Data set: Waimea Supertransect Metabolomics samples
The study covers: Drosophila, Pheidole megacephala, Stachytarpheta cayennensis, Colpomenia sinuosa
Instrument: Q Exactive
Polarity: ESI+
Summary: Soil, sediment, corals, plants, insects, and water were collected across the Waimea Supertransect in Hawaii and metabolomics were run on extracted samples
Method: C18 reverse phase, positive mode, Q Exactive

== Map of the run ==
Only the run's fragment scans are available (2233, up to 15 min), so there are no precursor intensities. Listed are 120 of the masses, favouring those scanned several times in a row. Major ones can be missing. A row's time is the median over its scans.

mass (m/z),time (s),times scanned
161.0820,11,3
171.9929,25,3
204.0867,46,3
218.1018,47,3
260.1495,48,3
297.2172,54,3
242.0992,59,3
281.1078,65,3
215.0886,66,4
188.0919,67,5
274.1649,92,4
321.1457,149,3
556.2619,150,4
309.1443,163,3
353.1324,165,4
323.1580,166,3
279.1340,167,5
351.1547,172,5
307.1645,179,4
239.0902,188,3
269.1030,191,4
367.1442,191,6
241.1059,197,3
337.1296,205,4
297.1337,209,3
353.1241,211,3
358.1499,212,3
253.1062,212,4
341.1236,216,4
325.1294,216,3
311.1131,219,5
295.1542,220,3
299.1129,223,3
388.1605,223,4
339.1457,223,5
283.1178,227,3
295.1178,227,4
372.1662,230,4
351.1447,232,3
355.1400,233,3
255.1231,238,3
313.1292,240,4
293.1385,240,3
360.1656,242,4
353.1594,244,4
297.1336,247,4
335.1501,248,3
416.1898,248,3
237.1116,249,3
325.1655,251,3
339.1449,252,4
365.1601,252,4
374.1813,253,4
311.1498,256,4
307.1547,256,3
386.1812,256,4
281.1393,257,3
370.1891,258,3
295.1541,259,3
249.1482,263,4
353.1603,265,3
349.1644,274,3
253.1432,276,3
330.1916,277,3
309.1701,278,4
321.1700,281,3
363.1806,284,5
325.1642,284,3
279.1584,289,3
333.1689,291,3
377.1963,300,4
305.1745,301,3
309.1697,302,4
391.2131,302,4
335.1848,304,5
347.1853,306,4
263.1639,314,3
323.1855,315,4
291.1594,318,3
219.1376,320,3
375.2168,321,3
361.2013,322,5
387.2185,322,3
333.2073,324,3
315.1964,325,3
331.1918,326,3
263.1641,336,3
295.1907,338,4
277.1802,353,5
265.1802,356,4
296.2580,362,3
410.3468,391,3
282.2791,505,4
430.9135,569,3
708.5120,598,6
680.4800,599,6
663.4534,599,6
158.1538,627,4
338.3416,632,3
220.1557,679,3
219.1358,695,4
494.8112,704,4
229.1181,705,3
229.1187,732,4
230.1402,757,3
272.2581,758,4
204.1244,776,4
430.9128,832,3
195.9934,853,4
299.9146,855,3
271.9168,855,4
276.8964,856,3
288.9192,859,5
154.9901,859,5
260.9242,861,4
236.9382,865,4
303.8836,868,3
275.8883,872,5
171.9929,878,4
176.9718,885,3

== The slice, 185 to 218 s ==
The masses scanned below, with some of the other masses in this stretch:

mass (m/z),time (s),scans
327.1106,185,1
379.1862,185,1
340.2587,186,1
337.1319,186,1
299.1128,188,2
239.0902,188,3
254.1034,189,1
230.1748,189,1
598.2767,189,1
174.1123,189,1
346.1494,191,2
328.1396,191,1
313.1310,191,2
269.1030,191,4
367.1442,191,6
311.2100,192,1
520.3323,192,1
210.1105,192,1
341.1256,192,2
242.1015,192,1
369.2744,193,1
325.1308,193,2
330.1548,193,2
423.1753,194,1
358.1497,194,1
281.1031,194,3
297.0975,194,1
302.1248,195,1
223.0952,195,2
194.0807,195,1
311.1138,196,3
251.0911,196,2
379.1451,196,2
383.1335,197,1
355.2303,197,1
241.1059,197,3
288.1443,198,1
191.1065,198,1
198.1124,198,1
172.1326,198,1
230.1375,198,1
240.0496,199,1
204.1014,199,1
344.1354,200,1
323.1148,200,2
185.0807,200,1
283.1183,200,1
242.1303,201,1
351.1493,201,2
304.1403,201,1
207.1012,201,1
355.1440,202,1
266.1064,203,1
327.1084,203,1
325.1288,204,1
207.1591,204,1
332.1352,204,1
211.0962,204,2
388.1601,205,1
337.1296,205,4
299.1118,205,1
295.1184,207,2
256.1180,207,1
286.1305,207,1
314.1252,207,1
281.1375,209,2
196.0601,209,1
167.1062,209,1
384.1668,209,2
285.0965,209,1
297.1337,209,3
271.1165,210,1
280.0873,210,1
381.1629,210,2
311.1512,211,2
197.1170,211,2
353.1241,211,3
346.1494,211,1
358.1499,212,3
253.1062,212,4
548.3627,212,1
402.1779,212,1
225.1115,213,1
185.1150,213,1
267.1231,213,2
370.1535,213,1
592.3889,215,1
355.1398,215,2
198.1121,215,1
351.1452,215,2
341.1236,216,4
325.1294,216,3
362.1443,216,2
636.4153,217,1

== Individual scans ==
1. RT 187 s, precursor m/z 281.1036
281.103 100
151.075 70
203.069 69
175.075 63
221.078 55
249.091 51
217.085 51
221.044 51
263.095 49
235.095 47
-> Best ion formula, uncertain: C14H17O6+. This scan alone may not settle the call. Confidence 0.71.
Peak assignments:
  281.103: C14H17O6+ (precursor)
  221.044: C11H9O5+
  175.075: C11H11O2+
  151.075: C9H11O2+

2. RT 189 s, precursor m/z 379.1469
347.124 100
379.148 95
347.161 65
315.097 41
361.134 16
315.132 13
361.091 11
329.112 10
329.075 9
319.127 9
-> Precursor loses CH2O2 + H2O to 315.132. Candidate ion formulas, none certain: C19H24FN2O3S+, score 0.16. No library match.

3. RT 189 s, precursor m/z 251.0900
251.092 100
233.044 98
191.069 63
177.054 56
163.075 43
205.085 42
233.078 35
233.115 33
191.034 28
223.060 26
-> The ion is C13H15O5+. Confidence 0.98.
Possible structures for C13H14O5 [M+H]+ (probability):
  Citrinin, CC1=C2C(=COC(C)C2C)C(O)=C(C(=O)O)C1=O 20%
  not listed 80%
Peak assignments:
  251.092: C13H15O5+ (precursor)
  223.060: C11H11O5+
  191.034: C10H7O4+
  177.054: C10H9O3+
  163.075: C10H11O2+

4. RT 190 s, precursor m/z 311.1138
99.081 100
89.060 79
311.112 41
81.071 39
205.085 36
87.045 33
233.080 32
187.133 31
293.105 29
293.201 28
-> Ion C15H19O7+, likely [M+H]+ of C15H18O7; structure open. Confidence 0.89.
Peak assignments:
  311.112: C15H19O7+ (precursor)
  293.105: C15H17O6+
  205.085: C12H13O3+
  99.081: C6H11O+
  89.060: C4H9O2+
  87.045: C4H7O2+
  81.071: C6H9+

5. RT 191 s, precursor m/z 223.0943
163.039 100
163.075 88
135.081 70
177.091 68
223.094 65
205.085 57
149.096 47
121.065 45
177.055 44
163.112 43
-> Ion C10H16NaO4+, likely [M+Na]+ of C10H16O4; structure open. Confidence 0.84.
Possible structures for C10H16O4 [M+Na]+ (probability):
  Camphoric acid, CC1(C(=O)O)CCC(C(=O)O)C1(C)C 9%
  not listed 91%
Peak assignments:
  223.094: C10H16NaO4+ (precursor)
  205.085: C10H14NaO3+
  163.075: C10H11O2+
  149.096: C10H13O+
  135.081: C9H11O+
  121.065: C8H9O+

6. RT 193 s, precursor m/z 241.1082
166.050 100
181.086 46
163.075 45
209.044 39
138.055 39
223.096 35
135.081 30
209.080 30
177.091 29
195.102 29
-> Best ion formula, uncertain: C12H17O5+. Confidence 0.77.
Peak assignments:
  223.096: C12H15O4+
  195.102: C11H15O3+
  181.086: C10H13O3+
  177.091: C11H13O2+
  163.075: C10H11O2+
  135.081: C9H11O+

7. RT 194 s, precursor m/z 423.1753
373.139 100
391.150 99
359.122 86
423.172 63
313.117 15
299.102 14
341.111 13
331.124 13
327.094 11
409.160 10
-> Precursor loses CH4O to 391.150. No formula scored well. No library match.

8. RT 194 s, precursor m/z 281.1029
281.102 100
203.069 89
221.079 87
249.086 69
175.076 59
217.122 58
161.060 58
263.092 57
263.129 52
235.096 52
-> The ion is C14H17O6+. Confidence 0.94.
Peak assignments:
  281.102: C14H17O6+ (precursor)
  263.092: C14H15O5+
  235.096: C13H15O4+
  175.076: C11H11O2+
  161.060: C10H9O2+

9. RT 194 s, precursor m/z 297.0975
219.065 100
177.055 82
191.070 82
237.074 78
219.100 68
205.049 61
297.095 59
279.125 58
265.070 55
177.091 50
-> Candidate ion formulas, none certain: C14H17O7+, score 0.84; C15H13N4O3+, score 0.15. If right, neutral C14H16O7, [M+H]+. If C14H17O7+: fragments: 219.065 C12H11O4+, 205.049 C11H9O4+, 191.070 C11H11O3+, 177.091 C11H13O2+, 177.055 C10H9O3+. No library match.

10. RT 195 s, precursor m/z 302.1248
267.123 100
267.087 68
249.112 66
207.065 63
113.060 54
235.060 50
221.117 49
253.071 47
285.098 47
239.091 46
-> No formula scored well. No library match.

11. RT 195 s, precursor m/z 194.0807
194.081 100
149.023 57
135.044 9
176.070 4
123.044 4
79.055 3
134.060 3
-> The ion is C10H12NO3+. Confidence 1.00. Likely class: Benzene and substituted derivatives.
Peak assignments:
  194.081: C10H12NO3+ (precursor)
  149.023: C8H5O3+
  135.044: C8H7O2+
  134.060: C8H8NO+
  123.044: C7H7O2+
  79.055: C6H7+

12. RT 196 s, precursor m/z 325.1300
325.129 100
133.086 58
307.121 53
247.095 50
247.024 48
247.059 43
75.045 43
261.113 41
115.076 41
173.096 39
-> Best ion formula, uncertain: C16H21O7+. Confidence 0.79.
Peak assignments:
  325.129: C16H21O7+ (precursor)
  261.113: C15H17O4+
  173.096: C12H13O+
  133.086: C6H13O3+
  115.076: C6H11O2+
  75.045: C3H7O2+

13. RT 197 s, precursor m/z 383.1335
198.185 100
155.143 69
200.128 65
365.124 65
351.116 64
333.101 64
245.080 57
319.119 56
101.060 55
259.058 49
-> Best ion formula, uncertain: C18H23O9+. Confidence 0.81.
Peak assignments:
  365.124: C18H21O8+
  319.119: C17H19O6+
  155.143: C10H19O+
  101.060: C5H9O2+

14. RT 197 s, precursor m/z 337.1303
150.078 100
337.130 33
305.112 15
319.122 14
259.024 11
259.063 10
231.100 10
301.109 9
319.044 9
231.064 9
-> Best ion formula, uncertain: C17H21O7+. Much of the strong signal is not assigned to this ion.

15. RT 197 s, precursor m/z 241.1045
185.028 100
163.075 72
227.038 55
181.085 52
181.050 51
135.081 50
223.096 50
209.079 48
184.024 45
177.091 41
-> Best ion formula, uncertain: C10H18NaO5+. This ion alone may not settle the call. Confidence 0.87.
Peak assignments:
  209.079: C9H14NaO4+
  181.085: C8H14NaO3+
  163.075: C10H11O2+
  135.081: C9H11O+

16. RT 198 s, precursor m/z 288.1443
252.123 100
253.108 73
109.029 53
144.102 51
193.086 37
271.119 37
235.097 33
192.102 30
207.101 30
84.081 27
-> The ion is C13H22NO6+. Confidence 1.00.
Peak assignments:
  271.119: C13H19O6+
  253.108: C13H17O5+
  252.123: C13H18NO4+
  235.097: C13H15O4+
  207.101: C12H15O3+
  193.086: C11H13O3+
  192.102: C11H14NO2+
  109.029: C6H5O2+

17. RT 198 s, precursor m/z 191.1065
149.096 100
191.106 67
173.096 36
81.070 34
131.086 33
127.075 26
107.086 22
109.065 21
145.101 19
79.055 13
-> The ion is C12H15O2+. Confidence 1.00.
Peak assignments:
  191.106: C12H15O2+ (precursor)
  173.096: C12H13O+
  149.096: C10H13O+
  145.101: C11H13+
  131.086: C10H11+
  127.075: C7H11O2+
  109.065: C7H9O+
  107.086: C8H11+
  81.070: C6H9+
  79.055: C6H7+

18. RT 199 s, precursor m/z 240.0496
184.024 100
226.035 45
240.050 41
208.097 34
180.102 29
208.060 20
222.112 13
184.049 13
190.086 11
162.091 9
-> Best ion formula, uncertain: C10H10NO6+. This spectrum alone may not be enough to confirm it. Confidence 0.62.
Possible structures for C10H9NO6 [M+H]+ (probability):
  2,6-bis(methoxycarbonyl)pyridine-4-carboxylic acid, COC(=O)c1cc(C(=O)O)cc(C(=O)OC)n1 22%
  4,6-bis(methoxycarbonyl)pyridine-2-carboxylic acid, COC(=O)c1cc(C(=O)O)nc(C(=O)OC)c1 3%
  not listed 75%
Peak assignments:
  240.050: C10H10NO6+ (precursor)
  226.035: C9H8NO6+
  184.024: C7H6NO5+

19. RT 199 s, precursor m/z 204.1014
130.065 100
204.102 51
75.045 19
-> The ion is C12H14NO2+. Confidence 0.92.
Peak assignments:
  204.102: C12H14NO2+ (precursor)
  130.065: C9H8N+
  75.045: C3H7O2+

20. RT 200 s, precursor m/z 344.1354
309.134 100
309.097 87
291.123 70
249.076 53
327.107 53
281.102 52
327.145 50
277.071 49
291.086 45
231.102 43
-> Likely metal adduct ion. Confidence 0.56.

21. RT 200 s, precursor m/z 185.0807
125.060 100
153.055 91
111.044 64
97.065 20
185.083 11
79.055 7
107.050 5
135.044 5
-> The ion is C9H13O4+. Confidence 1.00.
Peak assignments:
  185.083: C9H13O4+ (precursor)
  153.055: C8H9O3+
  135.044: C8H7O2+
  125.060: C7H9O2+
  111.044: C6H7O2+
  107.050: C7H7O+
  97.065: C6H9O+
  79.055: C6H7+

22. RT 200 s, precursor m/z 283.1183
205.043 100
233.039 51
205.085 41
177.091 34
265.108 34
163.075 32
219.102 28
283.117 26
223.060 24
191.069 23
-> The ion is C14H19O6+. Confidence 0.99.
Peak assignments:
  283.117: C14H19O6+ (precursor)
  265.108: C14H17O5+
  223.060: C11H11O5+
  219.102: C13H15O3+
  177.091: C11H13O2+
  163.075: C10H11O2+

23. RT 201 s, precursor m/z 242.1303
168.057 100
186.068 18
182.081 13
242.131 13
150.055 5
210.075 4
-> Best structure, with high confidence: threo-Dihydrobupropion, CC(NC(C)(C)C)C(O)c1cccc(Cl)c1 (C13H20ClNO, [M+H]+). Confidence 0.91. Likely class: Benzene and substituted derivatives.
Possible structures for C13H20ClNO [M+H]+ (probability):
  threo-Dihydrobupropion, CC(NC(C)(C)C)C(O)c1cccc(Cl)c1 91%
  not listed 9%
Peak assignments:
  242.131: C13H21ClNO+ (precursor)
  186.068: C9H13ClNO+ from *NC(C)C(O)c1cccc(Cl)c1
  168.057: C9H11ClN+

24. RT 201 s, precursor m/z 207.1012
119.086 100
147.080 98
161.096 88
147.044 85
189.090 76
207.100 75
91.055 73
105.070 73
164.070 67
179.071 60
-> The ion is C12H15O3+. Confidence 0.99.
Peak assignments:
  207.100: C12H15O3+ (precursor)
  179.071: C10H11O3+
  161.096: C11H13O+
  147.080: C10H11O+
  147.044: C9H7O2+
  119.086: C9H11+
  105.070: C8H9+
  91.055: C7H7+

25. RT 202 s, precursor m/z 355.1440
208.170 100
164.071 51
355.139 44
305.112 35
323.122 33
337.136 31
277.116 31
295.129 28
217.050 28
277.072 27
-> Likely metal adduct ion. Confidence 0.52.

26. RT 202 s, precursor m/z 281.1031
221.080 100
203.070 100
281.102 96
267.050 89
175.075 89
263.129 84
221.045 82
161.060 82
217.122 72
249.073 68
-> The ion is C14H17O6+. Confidence 0.94.
Peak assignments:
  281.102: C14H17O6+ (precursor)
  221.045: C11H9O5+
  203.070: C12H11O3+
  175.075: C11H11O2+
  161.060: C10H9O2+

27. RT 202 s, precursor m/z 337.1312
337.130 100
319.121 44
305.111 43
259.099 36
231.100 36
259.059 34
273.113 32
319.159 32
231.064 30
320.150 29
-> Best ion formula, uncertain: C17H21O7+.

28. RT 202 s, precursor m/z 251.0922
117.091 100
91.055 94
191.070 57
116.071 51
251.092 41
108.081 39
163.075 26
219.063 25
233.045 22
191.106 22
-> Best ion formula, uncertain: C13H15O5+. Confidence 0.79.
Peak assignments:
  251.092: C13H15O5+ (precursor)
  191.070: C11H11O3+
  163.075: C10H11O2+
  91.055: C7H7+

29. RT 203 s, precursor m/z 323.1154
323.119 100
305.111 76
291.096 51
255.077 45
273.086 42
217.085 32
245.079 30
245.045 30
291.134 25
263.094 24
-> Best ion formula, uncertain: C16H20ClN2O3+.

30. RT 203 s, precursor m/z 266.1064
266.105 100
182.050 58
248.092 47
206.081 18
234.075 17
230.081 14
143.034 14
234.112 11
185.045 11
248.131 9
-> Likely calcium adduct ion: CaC12H20NO3+. Confidence 0.50.

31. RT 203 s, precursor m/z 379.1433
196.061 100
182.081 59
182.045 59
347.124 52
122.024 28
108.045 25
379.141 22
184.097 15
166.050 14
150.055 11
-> Likely calcium adduct ion: CaC15H30NO5Cl+. Confidence 0.61.

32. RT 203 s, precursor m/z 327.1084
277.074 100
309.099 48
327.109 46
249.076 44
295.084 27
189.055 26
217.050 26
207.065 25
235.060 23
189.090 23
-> Ion C15H20ClN2O4+, likely [M+H]+ of C15H19ClN2O4; structure open. This scan alone may not settle the call. Confidence 0.75.
Peak assignments:
  327.109: C15H20ClN2O4+ (precursor)
  309.099: C15H18ClN2O3+
  295.084: C14H16ClN2O3+
  277.074: C14H14ClN2O2+
  217.050: C9H12ClNO3+•
  207.065: C11H11O4+
  189.055: C11H9O3+

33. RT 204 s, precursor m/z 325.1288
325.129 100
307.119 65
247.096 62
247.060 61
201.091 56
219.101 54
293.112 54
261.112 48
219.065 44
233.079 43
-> Ion C16H21O7+, likely [M+H]+ of C16H20O7; structure open. Confidence 0.87.
Peak assignments:
  325.129: C16H21O7+ (precursor)
  307.119: C16H19O6+
  261.112: C15H17O4+
  247.096: C14H15O4+
  247.060: C13H11O5+
  219.101: C13H15O3+
  219.065: C12H11O4+
  201.091: C13H13O2+

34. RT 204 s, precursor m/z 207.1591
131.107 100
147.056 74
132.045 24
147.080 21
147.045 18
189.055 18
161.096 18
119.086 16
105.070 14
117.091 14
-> Ion C10H23O4+, likely [M+H]+ of C10H22O4; structure open. Much of the strong signal is not assigned to this ion.

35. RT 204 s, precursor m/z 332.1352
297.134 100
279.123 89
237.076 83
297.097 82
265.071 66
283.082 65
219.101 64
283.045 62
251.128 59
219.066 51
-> The ion is C14H22NO8+. Confidence 0.93.
Peak assignments:
  297.097: C14H17O7+
  283.082: C13H15O7+
  265.071: C13H13O6+
  237.076: C12H13O5+
  219.101: C13H15O3+
  219.066: C12H11O4+

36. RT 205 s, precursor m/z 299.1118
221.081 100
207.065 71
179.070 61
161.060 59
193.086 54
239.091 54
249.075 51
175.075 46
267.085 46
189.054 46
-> Ion C14H19O7+, likely [M+H]+ of C14H18O7; structure open. Confidence 0.90.
Peak assignments:
  249.075: C13H13O5+
  221.081: C12H13O4+
  207.065: C11H11O4+
  193.086: C11H13O3+
  189.054: C11H9O3+
  179.070: C10H11O3+
  175.075: C11H11O2+
  161.060: C10H9O2+

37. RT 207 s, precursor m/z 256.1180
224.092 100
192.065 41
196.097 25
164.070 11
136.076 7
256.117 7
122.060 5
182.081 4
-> Likely calcium adduct ion: CaC9H23NO3Na+. Confidence 0.58.

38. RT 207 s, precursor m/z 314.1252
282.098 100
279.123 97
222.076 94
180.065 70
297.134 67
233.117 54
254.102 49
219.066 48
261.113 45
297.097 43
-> No formula scored well. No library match.

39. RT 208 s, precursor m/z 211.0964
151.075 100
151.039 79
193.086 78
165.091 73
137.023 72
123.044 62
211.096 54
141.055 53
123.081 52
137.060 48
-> The ion is C11H15O4+. Confidence 0.99.
Peak assignments:
  211.096: C11H15O4+ (precursor)
  193.086: C11H13O3+
  165.091: C10H13O2+
  151.075: C9H11O2+
  151.039: C8H7O3+
  141.055: C7H9O3+
  137.060: C8H9O2+
  137.023: C7H5O3+
  123.081: C8H11O+
  123.044: C7H7O2+

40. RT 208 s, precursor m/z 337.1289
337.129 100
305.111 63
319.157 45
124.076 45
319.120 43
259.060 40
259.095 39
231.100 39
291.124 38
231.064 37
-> Likely calcium adduct ion: CaC14H26O5Na+. Confidence 0.67.

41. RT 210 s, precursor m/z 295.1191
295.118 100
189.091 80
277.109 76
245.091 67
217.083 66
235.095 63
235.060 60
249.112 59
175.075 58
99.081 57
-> Best ion formula, uncertain: C15H19O6+. Confidence 0.79.
Peak assignments:
  295.118: C15H19O6+ (precursor)
  277.109: C15H17O5+
  249.112: C14H17O4+
  235.060: C12H11O5+
  189.091: C12H13O2+
  175.075: C11H11O2+
  99.081: C6H11O+

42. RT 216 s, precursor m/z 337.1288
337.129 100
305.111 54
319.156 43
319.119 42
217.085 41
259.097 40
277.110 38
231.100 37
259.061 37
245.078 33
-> The ion is C17H21O7+. This scan alone may not settle the call. Confidence 0.96.
Peak assignments:
  337.129: C17H21O7+ (precursor)
  319.119: C17H19O6+
  277.110: C15H17O5+
  259.097: C15H15O4+
  259.061: C14H11O5+

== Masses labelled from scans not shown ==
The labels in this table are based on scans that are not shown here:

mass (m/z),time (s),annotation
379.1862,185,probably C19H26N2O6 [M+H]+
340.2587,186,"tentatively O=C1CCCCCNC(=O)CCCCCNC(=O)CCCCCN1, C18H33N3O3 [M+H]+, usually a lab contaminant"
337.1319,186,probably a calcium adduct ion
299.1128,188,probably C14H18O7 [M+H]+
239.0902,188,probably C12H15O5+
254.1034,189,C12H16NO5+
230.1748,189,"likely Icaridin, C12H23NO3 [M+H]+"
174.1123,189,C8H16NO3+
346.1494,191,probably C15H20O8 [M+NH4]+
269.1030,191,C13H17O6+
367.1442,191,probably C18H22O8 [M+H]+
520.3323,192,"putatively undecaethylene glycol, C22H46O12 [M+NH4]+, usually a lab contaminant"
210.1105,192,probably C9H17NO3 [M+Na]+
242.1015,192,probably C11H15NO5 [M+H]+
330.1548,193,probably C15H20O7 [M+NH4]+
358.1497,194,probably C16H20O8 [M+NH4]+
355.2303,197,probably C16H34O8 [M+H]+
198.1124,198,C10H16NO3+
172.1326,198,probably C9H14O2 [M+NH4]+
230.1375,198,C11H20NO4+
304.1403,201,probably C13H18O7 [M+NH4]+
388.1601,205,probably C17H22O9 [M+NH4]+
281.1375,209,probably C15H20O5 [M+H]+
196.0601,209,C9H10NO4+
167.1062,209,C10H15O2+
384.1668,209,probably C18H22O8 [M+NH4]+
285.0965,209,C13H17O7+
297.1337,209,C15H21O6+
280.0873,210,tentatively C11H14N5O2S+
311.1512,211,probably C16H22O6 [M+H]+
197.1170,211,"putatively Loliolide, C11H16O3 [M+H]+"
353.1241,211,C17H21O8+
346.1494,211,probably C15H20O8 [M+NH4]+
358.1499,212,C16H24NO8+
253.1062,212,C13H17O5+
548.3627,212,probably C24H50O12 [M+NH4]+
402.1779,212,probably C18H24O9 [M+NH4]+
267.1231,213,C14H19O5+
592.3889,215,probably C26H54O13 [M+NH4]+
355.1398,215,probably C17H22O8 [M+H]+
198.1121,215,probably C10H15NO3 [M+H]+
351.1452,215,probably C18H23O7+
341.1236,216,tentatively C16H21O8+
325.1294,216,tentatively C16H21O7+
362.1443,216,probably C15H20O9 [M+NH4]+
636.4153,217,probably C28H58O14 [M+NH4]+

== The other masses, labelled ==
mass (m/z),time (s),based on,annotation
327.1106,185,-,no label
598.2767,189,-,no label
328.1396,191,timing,probably [M+NH4]+ of the molecule that gives 311.1138 (C15H18O7)
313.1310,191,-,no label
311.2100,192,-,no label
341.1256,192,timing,probably [M+H]+ of the molecule that gives 358.1497 (C16H20O8)
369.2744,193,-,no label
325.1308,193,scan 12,tentatively C16H21O7+
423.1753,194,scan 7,no label
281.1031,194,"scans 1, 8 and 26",tentatively C14H17O6+
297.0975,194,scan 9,no label
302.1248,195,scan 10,no label
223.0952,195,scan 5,probably C10H16O4 [M+Na]+
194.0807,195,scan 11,C10H12NO3+
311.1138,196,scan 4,probably C15H18O7 [M+H]+
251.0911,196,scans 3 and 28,C13H15O5+
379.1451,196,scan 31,probably a calcium adduct ion
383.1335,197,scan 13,tentatively C18H23O9+
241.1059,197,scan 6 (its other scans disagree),tentatively C12H17O5+
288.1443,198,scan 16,C13H22NO6+
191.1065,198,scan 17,C12H15O2+
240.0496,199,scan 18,tentatively C10H10NO6+
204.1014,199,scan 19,C12H14NO2+
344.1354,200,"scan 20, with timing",probably [M+NH4]+ of the molecule that gives 327.1084 (C15H19ClN2O4)
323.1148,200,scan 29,tentatively C16H20ClN2O3+
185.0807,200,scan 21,C9H13O4+
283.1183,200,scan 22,C14H19O6+
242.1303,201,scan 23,"threo-Dihydrobupropion, C13H20ClNO [M+H]+"
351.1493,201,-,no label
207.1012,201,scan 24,C12H15O3+
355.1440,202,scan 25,probably a metal adduct ion
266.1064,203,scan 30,probably a calcium adduct ion
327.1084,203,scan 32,probably C15H19ClN2O4 [M+H]+
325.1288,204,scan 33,probably C16H20O7 [M+H]+
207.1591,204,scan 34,probably C10H22O4 [M+H]+ (the spectrum may be mixed)
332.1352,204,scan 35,C14H22NO8+
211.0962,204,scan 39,C11H15O4+
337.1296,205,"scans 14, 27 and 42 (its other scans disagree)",tentatively C17H21O7+ (the spectrum may be mixed)
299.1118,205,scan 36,probably C14H18O7 [M+H]+
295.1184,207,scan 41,tentatively C15H19O6+
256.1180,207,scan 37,probably a calcium adduct ion
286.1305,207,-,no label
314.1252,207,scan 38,no label
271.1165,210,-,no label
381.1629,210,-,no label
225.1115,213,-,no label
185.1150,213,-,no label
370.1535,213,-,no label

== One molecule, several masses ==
- At 194 s, 2 masses probably come from one molecule, C16H20O8: 358.1497 [M+NH4]+ and 341.1256 [M+H]+.
- At 196 s, 2 masses probably come from one molecule, C15H18O7: 311.1138 [M+H]+ and 328.1396 [M+NH4]+.
- At 203 s, 2 masses probably come from one molecule, C15H19ClN2O4: 327.1084 [M+H]+ and 344.1354 [M+NH4]+.